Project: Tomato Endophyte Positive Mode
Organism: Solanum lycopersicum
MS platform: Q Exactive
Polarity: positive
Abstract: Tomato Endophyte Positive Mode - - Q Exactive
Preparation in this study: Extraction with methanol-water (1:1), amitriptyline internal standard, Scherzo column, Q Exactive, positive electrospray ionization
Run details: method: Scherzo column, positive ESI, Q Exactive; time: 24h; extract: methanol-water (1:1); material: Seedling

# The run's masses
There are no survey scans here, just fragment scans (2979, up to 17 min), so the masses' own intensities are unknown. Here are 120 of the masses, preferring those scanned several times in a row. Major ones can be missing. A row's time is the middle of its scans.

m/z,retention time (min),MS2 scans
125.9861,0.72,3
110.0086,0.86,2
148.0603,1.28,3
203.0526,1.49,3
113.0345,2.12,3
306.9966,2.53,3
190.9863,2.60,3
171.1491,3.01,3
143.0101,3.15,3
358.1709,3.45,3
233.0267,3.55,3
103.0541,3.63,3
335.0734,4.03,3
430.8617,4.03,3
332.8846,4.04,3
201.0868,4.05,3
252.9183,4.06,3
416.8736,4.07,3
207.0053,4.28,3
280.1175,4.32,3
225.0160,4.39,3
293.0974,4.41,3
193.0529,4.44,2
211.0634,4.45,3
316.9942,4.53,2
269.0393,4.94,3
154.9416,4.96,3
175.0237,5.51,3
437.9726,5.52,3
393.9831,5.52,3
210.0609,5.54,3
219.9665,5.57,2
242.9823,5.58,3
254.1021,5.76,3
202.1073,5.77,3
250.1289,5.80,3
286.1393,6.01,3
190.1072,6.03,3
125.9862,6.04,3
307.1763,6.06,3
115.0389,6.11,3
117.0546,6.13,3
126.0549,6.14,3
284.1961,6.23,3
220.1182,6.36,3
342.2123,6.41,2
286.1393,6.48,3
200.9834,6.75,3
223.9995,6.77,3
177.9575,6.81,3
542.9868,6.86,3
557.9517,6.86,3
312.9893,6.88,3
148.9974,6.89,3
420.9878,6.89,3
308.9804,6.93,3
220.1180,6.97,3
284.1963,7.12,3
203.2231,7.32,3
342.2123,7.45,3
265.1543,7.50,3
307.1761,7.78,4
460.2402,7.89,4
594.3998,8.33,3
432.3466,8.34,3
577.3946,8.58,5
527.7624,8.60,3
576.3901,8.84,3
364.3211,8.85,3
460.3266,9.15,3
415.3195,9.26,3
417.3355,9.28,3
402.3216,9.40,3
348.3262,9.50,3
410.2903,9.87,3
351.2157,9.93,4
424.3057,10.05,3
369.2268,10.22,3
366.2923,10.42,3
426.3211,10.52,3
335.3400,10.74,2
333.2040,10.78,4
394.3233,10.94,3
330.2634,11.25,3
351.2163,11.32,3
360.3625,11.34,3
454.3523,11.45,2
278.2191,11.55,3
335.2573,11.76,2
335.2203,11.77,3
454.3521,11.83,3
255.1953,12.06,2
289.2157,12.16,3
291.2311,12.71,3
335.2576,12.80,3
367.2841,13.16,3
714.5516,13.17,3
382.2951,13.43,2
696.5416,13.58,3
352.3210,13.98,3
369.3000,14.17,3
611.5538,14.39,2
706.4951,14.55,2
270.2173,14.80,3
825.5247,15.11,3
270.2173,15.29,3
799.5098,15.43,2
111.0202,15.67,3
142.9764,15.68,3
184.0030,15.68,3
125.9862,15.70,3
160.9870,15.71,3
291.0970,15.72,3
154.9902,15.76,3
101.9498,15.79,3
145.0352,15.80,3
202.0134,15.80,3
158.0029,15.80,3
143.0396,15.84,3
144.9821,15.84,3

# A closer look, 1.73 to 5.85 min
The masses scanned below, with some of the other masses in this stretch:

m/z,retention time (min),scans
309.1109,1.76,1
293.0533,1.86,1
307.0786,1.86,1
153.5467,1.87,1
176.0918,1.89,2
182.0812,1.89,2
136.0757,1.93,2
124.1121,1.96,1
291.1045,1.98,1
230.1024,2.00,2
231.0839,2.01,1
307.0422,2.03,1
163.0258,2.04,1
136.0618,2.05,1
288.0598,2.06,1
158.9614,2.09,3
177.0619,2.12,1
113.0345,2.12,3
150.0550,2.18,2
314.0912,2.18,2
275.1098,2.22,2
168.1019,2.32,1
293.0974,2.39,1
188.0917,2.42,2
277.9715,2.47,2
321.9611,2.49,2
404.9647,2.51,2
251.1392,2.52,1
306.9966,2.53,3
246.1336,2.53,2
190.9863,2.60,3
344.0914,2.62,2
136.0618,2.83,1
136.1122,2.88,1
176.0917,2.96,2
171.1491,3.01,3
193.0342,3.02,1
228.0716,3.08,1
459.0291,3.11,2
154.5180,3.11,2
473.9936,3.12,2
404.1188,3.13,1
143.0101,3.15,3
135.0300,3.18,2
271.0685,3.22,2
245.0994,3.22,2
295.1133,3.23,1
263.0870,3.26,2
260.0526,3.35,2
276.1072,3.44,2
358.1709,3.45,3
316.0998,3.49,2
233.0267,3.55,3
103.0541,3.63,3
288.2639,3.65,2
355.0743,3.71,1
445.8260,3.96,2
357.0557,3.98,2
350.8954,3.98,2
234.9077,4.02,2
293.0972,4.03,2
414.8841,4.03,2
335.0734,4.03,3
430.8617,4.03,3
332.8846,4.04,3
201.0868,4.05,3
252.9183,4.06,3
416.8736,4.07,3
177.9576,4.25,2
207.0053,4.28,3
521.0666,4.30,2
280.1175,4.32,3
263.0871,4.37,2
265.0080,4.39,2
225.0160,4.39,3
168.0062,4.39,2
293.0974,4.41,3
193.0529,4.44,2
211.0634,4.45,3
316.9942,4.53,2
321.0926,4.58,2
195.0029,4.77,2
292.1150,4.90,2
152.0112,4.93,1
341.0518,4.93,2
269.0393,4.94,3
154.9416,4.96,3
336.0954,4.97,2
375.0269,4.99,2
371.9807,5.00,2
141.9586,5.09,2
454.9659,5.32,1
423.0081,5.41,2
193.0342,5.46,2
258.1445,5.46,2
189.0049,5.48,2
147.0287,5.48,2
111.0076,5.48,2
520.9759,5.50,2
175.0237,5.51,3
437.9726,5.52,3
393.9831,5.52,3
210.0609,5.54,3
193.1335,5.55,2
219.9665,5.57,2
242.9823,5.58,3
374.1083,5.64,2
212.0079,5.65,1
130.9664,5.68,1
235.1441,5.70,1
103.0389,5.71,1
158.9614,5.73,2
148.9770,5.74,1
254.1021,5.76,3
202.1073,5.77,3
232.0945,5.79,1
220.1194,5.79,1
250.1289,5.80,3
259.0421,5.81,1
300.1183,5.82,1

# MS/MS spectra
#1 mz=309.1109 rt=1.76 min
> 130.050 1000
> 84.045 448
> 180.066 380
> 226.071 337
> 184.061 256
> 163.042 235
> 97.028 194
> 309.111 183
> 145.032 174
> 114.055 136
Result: Tentative composition C11H21N2O6S+. Confidence 0.62.
Peaks:
309.111: C11H21N2O6S+ precursor
226.071: C10H12NO5+
184.061: C8H10NO4+
180.066: C9H10NO3+
163.042: C6H11O3S+
145.032: C6H9O2S+
130.050: C5H8NO3+
114.055: C5H8NO2+
97.028: C5H5O2+
84.045: C4H6NO+
Ranked candidates for C11H20N2O6S [M+H]+:
CSCC(O)C(O)C(=O)CNC(CCC(N)=O)C(=O)O (in silico), p=0.12
none of these, p=0.88

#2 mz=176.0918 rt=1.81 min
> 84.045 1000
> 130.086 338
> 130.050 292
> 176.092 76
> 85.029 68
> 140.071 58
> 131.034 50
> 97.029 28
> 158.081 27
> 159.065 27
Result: Likely Poly(gamma-ethyl L-glutamate), CCOC(=O)CCC(N)C(=O)O (C7H13NO4, [M+H]+). Confidence 0.77. Likely class: Carboxylic acids and derivatives.
Peaks:
176.092: C7H14NO4+ precursor
140.071: C7H10NO2+
131.034: C5H7O4+
130.086: C6H12NO2+
130.050: C5H8NO3+
85.029: C4H5O2+
84.045: C4H6NO+
Ranked candidates for C7H13NO4 [M+H]+:
Poly(gamma-ethyl L-glutamate), CCOC(=O)CCC(N)C(=O)O, p=0.77
none of these, p=0.23

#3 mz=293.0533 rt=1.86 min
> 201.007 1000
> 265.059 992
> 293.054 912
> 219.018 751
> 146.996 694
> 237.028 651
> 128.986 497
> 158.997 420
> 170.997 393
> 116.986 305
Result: Probably not a sample metabolite as such: calcium adduct ion, CaC9H17O8+. Confidence 0.96.

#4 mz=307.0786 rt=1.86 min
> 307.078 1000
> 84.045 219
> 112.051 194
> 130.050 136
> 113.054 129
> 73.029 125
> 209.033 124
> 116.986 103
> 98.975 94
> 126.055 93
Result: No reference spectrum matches. Tentative formulas, best first: C11H11N6O5+ 0.13. Fragments with one fitting formula: 130.050 C5H8NO3+, 112.051 C4H6N3O+, 84.045 C4H6NO+, 73.029 C3H5O2+. Commonly read as 84.045 (glutamate or glutamine fragment), though other structures fit.

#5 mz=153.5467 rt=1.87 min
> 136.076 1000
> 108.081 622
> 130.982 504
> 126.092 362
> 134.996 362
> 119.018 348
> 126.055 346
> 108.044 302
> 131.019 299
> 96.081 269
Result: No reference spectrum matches. Formula: undetermined.

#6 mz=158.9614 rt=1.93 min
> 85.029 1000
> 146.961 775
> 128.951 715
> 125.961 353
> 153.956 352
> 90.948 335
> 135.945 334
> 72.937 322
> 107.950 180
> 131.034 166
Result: Likely salt cluster ion. Confidence 0.80.

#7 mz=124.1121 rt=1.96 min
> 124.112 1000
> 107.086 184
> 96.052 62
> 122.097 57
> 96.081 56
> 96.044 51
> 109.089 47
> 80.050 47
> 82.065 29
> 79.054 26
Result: Likely formula C8H13N ([M+H]+, ion C8H14N+). Confidence 0.86.
Peaks:
124.112: C8H14N+ precursor
107.086: C8H11+
96.081: C6H10N+
82.065: C5H8N+
80.050: C5H6N+
79.054: C6H7+

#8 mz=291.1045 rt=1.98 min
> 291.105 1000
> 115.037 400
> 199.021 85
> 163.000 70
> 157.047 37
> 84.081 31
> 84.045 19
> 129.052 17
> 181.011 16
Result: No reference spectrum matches. Formula: undetermined. Fragments with one fitting formula: 84.081 C5H10N+.

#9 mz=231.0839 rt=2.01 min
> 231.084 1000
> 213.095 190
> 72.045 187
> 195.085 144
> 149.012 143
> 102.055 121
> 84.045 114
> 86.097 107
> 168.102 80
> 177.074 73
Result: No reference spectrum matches. Formula: undetermined. Fragments with one fitting formula: 102.055 C4H8NO2+, 84.045 C4H6NO+, 72.045 C3H6NO+. Commonly read as 84.045 (glutamate or glutamine fragment), though other structures fit.

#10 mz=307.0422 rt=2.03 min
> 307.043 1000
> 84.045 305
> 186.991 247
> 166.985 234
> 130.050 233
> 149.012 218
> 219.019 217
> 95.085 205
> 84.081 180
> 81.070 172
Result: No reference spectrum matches. Formula: undetermined. Fragments with one fitting formula: 130.050 C5H8NO3+, 95.085 C7H11+, 84.081 C5H10N+, 84.045 C4H6NO+, 81.070 C6H9+. Commonly read as 84.081 (lysine or pipecolate immonium), 84.045 (glutamate or glutamine fragment), though other structures fit.

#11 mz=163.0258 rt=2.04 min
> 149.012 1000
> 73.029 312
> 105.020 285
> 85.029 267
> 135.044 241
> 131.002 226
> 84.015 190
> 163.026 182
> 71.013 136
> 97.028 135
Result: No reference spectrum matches. Formula: undetermined. Fragments with one fitting formula: 97.028 C5H5O2+, 85.029 C4H5O2+, 73.029 C3H5O2+, 71.013 C3H3O2+.

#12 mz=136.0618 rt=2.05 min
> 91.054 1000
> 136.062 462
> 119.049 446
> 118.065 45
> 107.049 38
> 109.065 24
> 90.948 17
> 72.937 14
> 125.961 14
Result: The ion is C5H6N5+. Much of the strong signal is not assigned to this ion.

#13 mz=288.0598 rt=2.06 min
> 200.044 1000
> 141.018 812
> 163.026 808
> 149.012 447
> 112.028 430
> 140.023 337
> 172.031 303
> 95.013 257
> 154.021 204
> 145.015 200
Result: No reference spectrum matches. Formula: undetermined. Mass differences fit C6H8O6 to 112.028. Fragments with one fitting formula: 95.013 C5H3O2+.

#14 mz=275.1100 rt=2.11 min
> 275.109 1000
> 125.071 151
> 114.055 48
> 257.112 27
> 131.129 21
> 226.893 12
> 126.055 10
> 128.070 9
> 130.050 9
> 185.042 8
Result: The ion is C10H20NaO7+. A better scan would help confirm this.

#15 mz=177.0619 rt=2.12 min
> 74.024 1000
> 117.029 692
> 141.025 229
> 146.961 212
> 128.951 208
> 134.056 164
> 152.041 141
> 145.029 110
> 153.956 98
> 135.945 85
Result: Likely formula C4H8N4O4 ([M+H]+, ion C4H9N4O4+). Confidence 0.84.
Peaks:
134.056: C3H8N3O3+
117.029: C3H5N2O3+
74.024: C2H4NO2+
Ranked candidates for C4H8N4O4 [M+H]+:
Allantoic acid, NC(=O)NC(NC(N)=O)C(=O)O, p=0.49
none of these, p=0.51

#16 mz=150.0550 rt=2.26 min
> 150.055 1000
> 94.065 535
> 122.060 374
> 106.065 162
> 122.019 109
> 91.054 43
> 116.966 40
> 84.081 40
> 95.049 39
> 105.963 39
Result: The ion is C8H8NO2+. Confidence 1.00. Likely class: Pyridines and derivatives.
Peaks:
150.055: C8H8NO2+ precursor
122.060: C7H8NO+
106.065: C7H8N+
95.049: C6H7O+
94.065: C6H8N+
91.054: C7H7+

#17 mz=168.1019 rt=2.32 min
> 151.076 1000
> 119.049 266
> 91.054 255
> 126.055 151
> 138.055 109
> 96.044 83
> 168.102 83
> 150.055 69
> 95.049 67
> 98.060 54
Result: Likely formula C9H13NO2 ([M+H]+, ion C9H14NO2+). Confidence 0.96. Likely class: Phenols.
Peaks:
168.102: C9H14NO2+ precursor
151.076: C9H11O2+
138.055: C7H8NO2+
126.055: C6H8NO2+
119.049: C8H7O+
98.060: C5H8NO+
96.044: C5H6NO+
95.049: C6H7O+
91.054: C7H7+
Ranked candidates for C9H13NO2 [M+H]+:
5-(2-Aminoethyl)-2-methoxyphenol, COc1ccc(CCN)cc1O, p=0.44
3-methoxytyramine, COc1cc(CCN)ccc1O, p=0.06
none of these, p=0.50

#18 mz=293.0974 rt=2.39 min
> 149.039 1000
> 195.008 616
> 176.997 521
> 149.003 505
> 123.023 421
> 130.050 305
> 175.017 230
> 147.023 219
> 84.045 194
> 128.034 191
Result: Tentative composition C10H17N2O8+. A better scan would help confirm this. Much of the strong signal is not assigned to this ion.

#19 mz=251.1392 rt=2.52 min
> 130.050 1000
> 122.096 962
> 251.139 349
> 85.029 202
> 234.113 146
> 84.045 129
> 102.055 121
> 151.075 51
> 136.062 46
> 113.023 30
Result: Likely formula C13H18N2O3 ([M+H]+, ion C13H19N2O3+). Confidence 0.84. Likely class: Carboxylic acids and derivatives.
Peaks:
251.139: C13H19N2O3+ precursor
234.113: C13H16NO3+
151.075: C9H11O2+
130.050: C5H8NO3+
122.096: C8H12N+
102.055: C4H8NO2+
85.029: C4H5O2+
84.045: C4H6NO+

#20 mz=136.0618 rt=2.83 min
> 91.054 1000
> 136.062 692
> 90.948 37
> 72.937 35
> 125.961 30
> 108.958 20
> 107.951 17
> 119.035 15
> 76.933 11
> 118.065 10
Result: The ion is C5H6N5+. Much of the strong signal is not assigned to this ion.

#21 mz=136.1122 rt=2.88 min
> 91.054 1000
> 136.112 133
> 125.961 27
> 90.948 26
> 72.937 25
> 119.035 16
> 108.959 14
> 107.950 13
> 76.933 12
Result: The ion is C9H14N+. Confidence 1.00. Likely class: Benzene and substituted derivatives.
Peaks:
136.112: C9H14N+ precursor
91.054: C7H7+

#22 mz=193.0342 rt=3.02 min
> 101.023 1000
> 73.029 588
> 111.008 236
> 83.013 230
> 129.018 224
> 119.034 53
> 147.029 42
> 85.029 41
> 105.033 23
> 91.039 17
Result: The ion is C6H9O7+. May be an in-source fragment. Confidence 1.00.
Peaks:
147.029: C5H7O5+
129.018: C5H5O4+
119.034: C4H7O4+
111.008: C5H3O3+
101.023: C4H5O3+
85.029: C4H5O2+
83.013: C4H3O2+
73.029: C3H5O2+

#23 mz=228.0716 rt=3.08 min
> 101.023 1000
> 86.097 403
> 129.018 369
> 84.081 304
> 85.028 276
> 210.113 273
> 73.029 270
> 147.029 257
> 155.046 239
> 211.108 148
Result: The ion is C6H14NO8+. Confidence 1.00.
Peaks:
147.029: C5H7O5+
129.018: C5H5O4+
101.023: C4H5O3+
85.028: C4H5O2+
73.029: C3H5O2+

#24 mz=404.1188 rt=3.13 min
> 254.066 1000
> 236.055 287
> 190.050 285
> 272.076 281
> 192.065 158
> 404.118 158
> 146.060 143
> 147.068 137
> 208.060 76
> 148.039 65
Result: Tentative composition C16H22NO11+. Confidence 0.87.
Peaks:
404.118: C16H22NO11+ precursor
272.076: C11H14NO7+
254.066: C11H12NO6+
236.055: C11H10NO5+
208.060: C10H10NO4+
192.065: C10H10NO3+
190.050: C10H8NO3+
148.039: C8H6NO2+
147.068: C9H9NO+•
146.060: C9H8NO+

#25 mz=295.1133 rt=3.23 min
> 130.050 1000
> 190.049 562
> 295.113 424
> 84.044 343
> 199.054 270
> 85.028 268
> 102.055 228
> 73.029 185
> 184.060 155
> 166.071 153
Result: The ion is C10H19N2O8+. Confidence 0.99. Likely class: Carboxylic acids and derivatives.
Peaks:
295.113: C10H19N2O8+ precursor
184.060: C8H10NO4+
166.071: C5H12NO5+
130.050: C5H8NO3+
102.055: C4H8NO2+
85.028: C4H5O2+
84.044: C4H6NO+
73.029: C3H5O2+

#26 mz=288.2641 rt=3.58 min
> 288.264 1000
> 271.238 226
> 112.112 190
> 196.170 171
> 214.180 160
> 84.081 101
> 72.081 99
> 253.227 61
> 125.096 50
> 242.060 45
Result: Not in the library, but it fragments like 3-hydroxylauroyl spermidine (CCCCCCCCCC(O)CC(=O)NCCCCNCCCN) offset by -56.0626 = -C4H8. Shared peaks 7, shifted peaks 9. So [M+H]+ of C15H33N3O2. Treat the relationship as a lead only.
Peaks:
288.264: C15H34N3O2+ precursor
271.238: C15H31N2O2+
253.227: C15H29N2O+
214.180: C12H24NO2+
196.170: C12H22NO+
125.096: C8H13O+
112.112: C7H14N+
84.081: C5H10N+
72.081: C4H10N+

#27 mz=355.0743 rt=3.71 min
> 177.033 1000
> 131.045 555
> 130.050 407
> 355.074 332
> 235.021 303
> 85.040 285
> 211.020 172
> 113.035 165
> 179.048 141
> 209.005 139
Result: [M+H]+ of C10H18N4O6S2; probably Cys-Gly disulfide, NC(CSSCC(N)C(=O)NCC(=O)O)C(=O)NCC(=O)O or a near isomer. Confidence 0.74. Likely class: Carboxylic acids and derivatives.
Peaks:
355.074: C10H19N4O6S2+ precursor
235.021: C7H11N2O3S2+
211.020: C5H11N2O3S2+
209.005: C5H9N2O3S2+
179.048: C5H11N2O3S+
177.033: C5H9N2O3S+
131.045: C4H7N2O3+
130.050: C5H8NO3+
113.035: C4H5N2O2+
85.040: C3H5N2O+

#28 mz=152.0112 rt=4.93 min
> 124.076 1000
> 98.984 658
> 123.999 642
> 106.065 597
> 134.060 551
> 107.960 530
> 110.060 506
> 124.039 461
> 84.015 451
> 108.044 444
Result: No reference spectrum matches. Formula: undetermined.

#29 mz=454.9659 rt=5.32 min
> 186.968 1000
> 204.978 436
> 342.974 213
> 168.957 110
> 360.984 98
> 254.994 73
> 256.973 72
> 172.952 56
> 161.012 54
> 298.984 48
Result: Likely inorganic or metal-containing ion. Confidence 0.80.

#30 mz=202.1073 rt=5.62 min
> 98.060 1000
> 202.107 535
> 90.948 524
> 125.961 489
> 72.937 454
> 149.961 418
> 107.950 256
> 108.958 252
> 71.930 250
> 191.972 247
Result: The ion is C9H16NO4+. Much of the strong signal is not assigned to this ion.

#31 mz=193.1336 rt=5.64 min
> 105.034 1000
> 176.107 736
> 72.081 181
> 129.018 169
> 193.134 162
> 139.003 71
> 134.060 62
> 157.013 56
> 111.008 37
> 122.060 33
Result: Likely Aminobutyl benzamide, NCCCCNC(=O)c1ccccc1 (C11H16N2O, [M+H]+). Confidence 0.75. Likely class: Benzene and substituted derivatives.
Peaks:
193.134: C11H17N2O+ precursor
176.107: C11H14NO+
134.060: C8H8NO+
105.034: C7H5O+ benzoyl
72.081: C4H10N+
Ranked candidates for C11H16N2O [M+H]+:
Aminobutyl benzamide, NCCCCNC(=O)c1ccccc1, p=0.75
none of these, p=0.25

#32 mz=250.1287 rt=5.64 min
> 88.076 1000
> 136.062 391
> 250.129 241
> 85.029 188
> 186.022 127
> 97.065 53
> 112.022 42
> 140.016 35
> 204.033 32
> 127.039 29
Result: Likely formula C11H15N5O2 ([M+H]+, ion C11H16N5O2+). A better scan would help confirm this. Confidence 0.76.
Peaks:
250.129: C11H16N5O2+ precursor
136.062: C5H6N5+
97.065: C6H9O+
88.076: C4H10NO+
85.029: C4H5O2+

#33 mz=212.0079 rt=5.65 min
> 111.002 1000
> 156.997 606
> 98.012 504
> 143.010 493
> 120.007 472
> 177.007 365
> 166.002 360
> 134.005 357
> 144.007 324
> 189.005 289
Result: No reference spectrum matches. Formula: undetermined. Mass differences fit CH2O2 to 166.002.

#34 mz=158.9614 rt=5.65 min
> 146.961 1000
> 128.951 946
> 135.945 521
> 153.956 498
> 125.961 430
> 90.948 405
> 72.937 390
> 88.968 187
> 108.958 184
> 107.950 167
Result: Likely salt cluster ion. Confidence 0.80.

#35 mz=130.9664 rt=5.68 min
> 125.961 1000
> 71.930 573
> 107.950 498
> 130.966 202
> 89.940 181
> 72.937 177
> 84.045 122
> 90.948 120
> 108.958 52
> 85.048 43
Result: Likely inorganic or metal-containing ion. Confidence 0.80.

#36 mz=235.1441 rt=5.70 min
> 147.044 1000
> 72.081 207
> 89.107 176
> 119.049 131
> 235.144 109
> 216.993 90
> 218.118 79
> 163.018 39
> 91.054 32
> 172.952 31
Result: [M+H]+ of C13H18N2O2; probably Coumaroyl putrescin, NCCCCNC(=O)C=Cc1ccc(O)cc1 or a near isomer. Confidence 0.83. Likely class: Cinnamic acids and derivatives.
Peaks:
235.144: C13H19N2O2+ precursor
218.118: C13H16NO2+
147.044: C9H7O2+
119.049: C8H7O+
89.107: C4H13N2+
72.081: C4H10N+
Ranked candidates for C13H18N2O2 [M+H]+:
Coumaroyl putrescin, NCCCCNC(=O)C=Cc1ccc(O)cc1, p=0.45
none of these, p=0.55

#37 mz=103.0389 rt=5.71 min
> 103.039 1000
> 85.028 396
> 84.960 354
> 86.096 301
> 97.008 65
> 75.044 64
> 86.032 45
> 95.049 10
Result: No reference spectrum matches. Formula: undetermined. Mass differences fit H2O to 85.028, CO to 75.044. Fragments with one fitting formula: 85.028 C4H5O2+, 75.044 C3H7O2+.

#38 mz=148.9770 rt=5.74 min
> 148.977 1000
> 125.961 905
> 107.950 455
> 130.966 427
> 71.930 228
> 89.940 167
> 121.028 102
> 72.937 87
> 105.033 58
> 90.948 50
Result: Probably not a sample metabolite as such: iron adduct ion, FeC2H7NO3+. Confidence 0.97.

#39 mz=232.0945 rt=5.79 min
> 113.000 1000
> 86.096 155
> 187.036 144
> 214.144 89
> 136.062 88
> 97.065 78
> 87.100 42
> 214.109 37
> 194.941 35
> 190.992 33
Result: Tentative composition C11H15NNaO3+. This ion alone may not settle the call. Confidence 0.76.
Peaks:
187.036: C9H8NaO3+
97.065: C6H9O+
86.096: C5H12N+

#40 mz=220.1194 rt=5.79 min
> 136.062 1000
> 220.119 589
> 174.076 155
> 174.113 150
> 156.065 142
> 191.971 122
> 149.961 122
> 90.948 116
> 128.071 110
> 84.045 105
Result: [M+H]+ of C10H13N5O; probably Zeatin, CC(=CCNc1nc[nH]c2ncnc1-2)CO or a near isomer. A better scan would help confirm this. Confidence 0.76.
Peaks:
220.119: C10H14N5O+ precursor
136.062: C5H6N5+
84.045: C4H6NO+
Ranked candidates for C10H13N5O [M+H]+:
Zeatin, CC(=CCNc1nc[nH]c2ncnc1-2)CO, p=0.29
CC(C)CC(=O)Nc1ncnc2[nH]cnc12 (in silico), p=0.04
CC(=O)CC(C)n1cnc2c(N)ncnc21 (in silico), p=0.03
none of these, p=0.64

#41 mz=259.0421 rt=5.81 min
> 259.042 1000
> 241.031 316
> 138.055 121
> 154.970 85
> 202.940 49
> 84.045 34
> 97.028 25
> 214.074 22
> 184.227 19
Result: Likely formula C8H12O8 ([M+Na]+, ion C8H12NaO8+). A better scan would help confirm this. Confidence 0.72.
Peaks:
259.042: C8H12NaO8+ precursor
241.031: C8H10NaO7+
97.028: C5H5O2+

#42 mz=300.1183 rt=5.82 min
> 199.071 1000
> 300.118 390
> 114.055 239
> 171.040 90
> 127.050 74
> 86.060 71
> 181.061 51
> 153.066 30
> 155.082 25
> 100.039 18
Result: Likely formula C12H17N3O6 ([M+H]+, ion C12H18N3O6+). Confidence 0.89. Likely class: Carboxylic acids and derivatives.
Peaks:
300.118: C12H18N3O6+ precursor
199.071: C8H11N2O4+
181.061: C8H9N2O3+
171.040: C6H7N2O4+
127.050: C5H7N2O2+
114.055: C5H8NO2+
86.060: C4H8NO+

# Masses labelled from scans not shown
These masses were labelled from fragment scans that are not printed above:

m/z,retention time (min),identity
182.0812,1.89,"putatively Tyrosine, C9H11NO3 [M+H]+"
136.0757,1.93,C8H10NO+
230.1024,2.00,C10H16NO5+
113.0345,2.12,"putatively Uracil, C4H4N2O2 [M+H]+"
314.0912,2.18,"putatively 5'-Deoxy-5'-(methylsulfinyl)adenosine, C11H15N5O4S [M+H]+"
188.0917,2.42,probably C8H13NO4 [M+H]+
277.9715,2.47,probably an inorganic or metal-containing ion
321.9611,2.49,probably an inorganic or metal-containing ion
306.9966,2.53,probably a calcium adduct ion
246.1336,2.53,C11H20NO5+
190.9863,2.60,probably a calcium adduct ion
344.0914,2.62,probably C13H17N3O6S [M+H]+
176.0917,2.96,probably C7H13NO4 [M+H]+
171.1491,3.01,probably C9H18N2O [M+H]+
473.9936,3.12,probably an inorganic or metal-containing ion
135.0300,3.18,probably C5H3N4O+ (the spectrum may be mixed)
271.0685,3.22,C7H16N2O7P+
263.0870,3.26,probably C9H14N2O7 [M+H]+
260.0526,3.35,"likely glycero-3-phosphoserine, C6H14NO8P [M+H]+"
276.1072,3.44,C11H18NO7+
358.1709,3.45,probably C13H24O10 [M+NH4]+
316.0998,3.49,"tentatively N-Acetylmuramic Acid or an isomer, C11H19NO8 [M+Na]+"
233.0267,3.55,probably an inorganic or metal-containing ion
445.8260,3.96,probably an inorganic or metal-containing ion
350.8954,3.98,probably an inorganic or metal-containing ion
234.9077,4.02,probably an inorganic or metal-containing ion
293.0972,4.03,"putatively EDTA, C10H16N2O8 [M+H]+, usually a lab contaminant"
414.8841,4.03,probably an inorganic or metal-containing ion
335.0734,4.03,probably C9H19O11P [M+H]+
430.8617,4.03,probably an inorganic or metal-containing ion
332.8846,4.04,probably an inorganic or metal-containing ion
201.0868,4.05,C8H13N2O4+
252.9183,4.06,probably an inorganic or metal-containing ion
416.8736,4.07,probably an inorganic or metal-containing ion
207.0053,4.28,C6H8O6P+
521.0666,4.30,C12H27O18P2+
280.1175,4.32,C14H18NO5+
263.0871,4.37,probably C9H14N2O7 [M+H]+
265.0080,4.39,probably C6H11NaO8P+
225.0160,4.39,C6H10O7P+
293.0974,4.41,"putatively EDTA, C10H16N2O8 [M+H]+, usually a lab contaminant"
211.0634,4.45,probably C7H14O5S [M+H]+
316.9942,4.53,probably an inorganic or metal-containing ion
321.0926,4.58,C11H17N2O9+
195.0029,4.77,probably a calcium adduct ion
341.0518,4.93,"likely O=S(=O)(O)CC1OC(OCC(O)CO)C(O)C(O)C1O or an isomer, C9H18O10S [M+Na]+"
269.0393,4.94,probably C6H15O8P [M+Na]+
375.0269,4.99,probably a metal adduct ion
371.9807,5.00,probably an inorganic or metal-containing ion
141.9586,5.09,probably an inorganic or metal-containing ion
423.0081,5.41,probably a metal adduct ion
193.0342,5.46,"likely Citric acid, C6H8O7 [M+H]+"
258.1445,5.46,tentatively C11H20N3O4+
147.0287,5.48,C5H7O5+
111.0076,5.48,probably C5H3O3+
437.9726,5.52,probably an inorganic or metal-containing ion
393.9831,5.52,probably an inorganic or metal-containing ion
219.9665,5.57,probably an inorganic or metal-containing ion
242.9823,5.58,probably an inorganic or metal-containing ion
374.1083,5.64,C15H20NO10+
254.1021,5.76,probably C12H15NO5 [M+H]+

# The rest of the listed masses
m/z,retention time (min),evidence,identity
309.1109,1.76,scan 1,tentatively C11H21N2O6S+
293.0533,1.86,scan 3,probably a calcium adduct ion
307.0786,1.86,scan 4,unassigned
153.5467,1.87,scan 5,unassigned
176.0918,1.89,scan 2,"likely Poly(gamma-ethyl L-glutamate), C7H13NO4 [M+H]+"
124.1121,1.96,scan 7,probably C8H13N [M+H]+
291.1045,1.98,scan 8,unassigned
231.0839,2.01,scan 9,unassigned
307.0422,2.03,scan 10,unassigned
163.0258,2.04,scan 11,unassigned
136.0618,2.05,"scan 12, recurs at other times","probably C5H6N5+ (the spectrum may be mixed) (perhaps background, or a peak's tail)"
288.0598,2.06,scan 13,unassigned
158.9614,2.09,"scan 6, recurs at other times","probably a salt cluster ion (perhaps background, or a peak's tail)"
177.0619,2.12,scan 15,probably C4H8N4O4 [M+H]+
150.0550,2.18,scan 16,C8H8NO2+
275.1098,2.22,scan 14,probably C10H20NaO7+
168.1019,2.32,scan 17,probably C9H13NO2 [M+H]+
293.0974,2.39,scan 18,tentatively C10H17N2O8+ (the spectrum may be mixed)
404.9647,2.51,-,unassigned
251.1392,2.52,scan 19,probably C13H18N2O3 [M+H]+
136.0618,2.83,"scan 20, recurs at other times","probably C5H6N5+ (the spectrum may be mixed) (perhaps background, or a peak's tail)"
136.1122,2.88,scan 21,C9H14N+
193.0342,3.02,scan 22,C6H9O7+
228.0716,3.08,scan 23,C6H14NO8+
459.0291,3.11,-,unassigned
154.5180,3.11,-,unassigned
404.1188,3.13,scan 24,tentatively C16H22NO11+
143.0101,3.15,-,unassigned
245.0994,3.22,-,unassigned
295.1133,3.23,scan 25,C10H19N2O8+
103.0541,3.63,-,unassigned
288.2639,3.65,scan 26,probably C15H33N3O2 [M+H]+
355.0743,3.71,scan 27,"likely Cys-Gly disulfide or an isomer, C10H18N4O6S2 [M+H]+"
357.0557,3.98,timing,probably [M+Na]+ of the molecule that gives 335.0734 (C9H19O11P)
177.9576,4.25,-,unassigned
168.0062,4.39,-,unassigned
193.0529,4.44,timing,probably [M+H-H2O]+ of the molecule that gives 211.0634 (C7H14O5S)
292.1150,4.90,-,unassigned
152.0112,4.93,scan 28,unassigned
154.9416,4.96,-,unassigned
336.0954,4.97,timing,probably [M+NH4]+ of the molecule that gives 341.0518 (likely O=S(=O)(O)CC1OC(OCC(O)CO)C(O)C(O)C1O or an isomer)
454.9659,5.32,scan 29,probably an inorganic or metal-containing ion
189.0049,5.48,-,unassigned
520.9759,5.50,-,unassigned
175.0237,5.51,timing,probably [M+H-H2O]+ of the molecule that gives 193.0342 (likely Citric acid)
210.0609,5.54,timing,probably [M+NH4]+ of the molecule that gives 193.0342 (likely Citric acid)
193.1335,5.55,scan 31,"likely Aminobutyl benzamide, C11H16N2O [M+H]+"
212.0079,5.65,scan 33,unassigned
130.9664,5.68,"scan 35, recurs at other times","probably an inorganic or metal-containing ion (perhaps background, or a peak's tail)"
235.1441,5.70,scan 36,"likely Coumaroyl putrescin or an isomer, C13H18N2O2 [M+H]+"
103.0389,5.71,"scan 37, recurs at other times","unassigned (perhaps background, or a peak's tail)"
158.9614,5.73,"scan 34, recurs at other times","probably a salt cluster ion (perhaps background, or a peak's tail)"
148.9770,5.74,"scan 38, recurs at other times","probably an iron adduct ion (perhaps background, or a peak's tail)"
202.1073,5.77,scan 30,probably C9H16NO4+ (the spectrum may be mixed)
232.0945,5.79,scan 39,tentatively C11H15NNaO3+
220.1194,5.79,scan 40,"likely Zeatin or an isomer, C10H13N5O [M+H]+"
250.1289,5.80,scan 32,probably C11H15N5O2 [M+H]+
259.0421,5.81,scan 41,probably C8H12O8 [M+Na]+
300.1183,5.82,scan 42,probably C12H17N3O6 [M+H]+

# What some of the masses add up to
- At 4.03 min, 2 masses probably come from one molecule, C9H19O11P: 335.0734 [M+H]+ and 357.0557 [M+Na]+.
- At 4.45 min, 2 masses probably come from one molecule, C7H14O5S: 211.0634 [M+H]+ and 193.0529 [M+H-H2O]+.
- At 4.93 min, 2 masses probably come from one molecule, likely O=S(=O)(O)CC1OC(OCC(O)CO)C(O)C(O)C1O or an isomer (C9H18O10S): 341.0518 [M+Na]+ and 336.0954 [M+NH4]+.
- At 5.46 min, 3 masses probably come from one molecule, likely Citric acid (C6H8O7): 193.0342 [M+H]+, 210.0609 [M+NH4]+ and 175.0237 [M+H-H2O]+.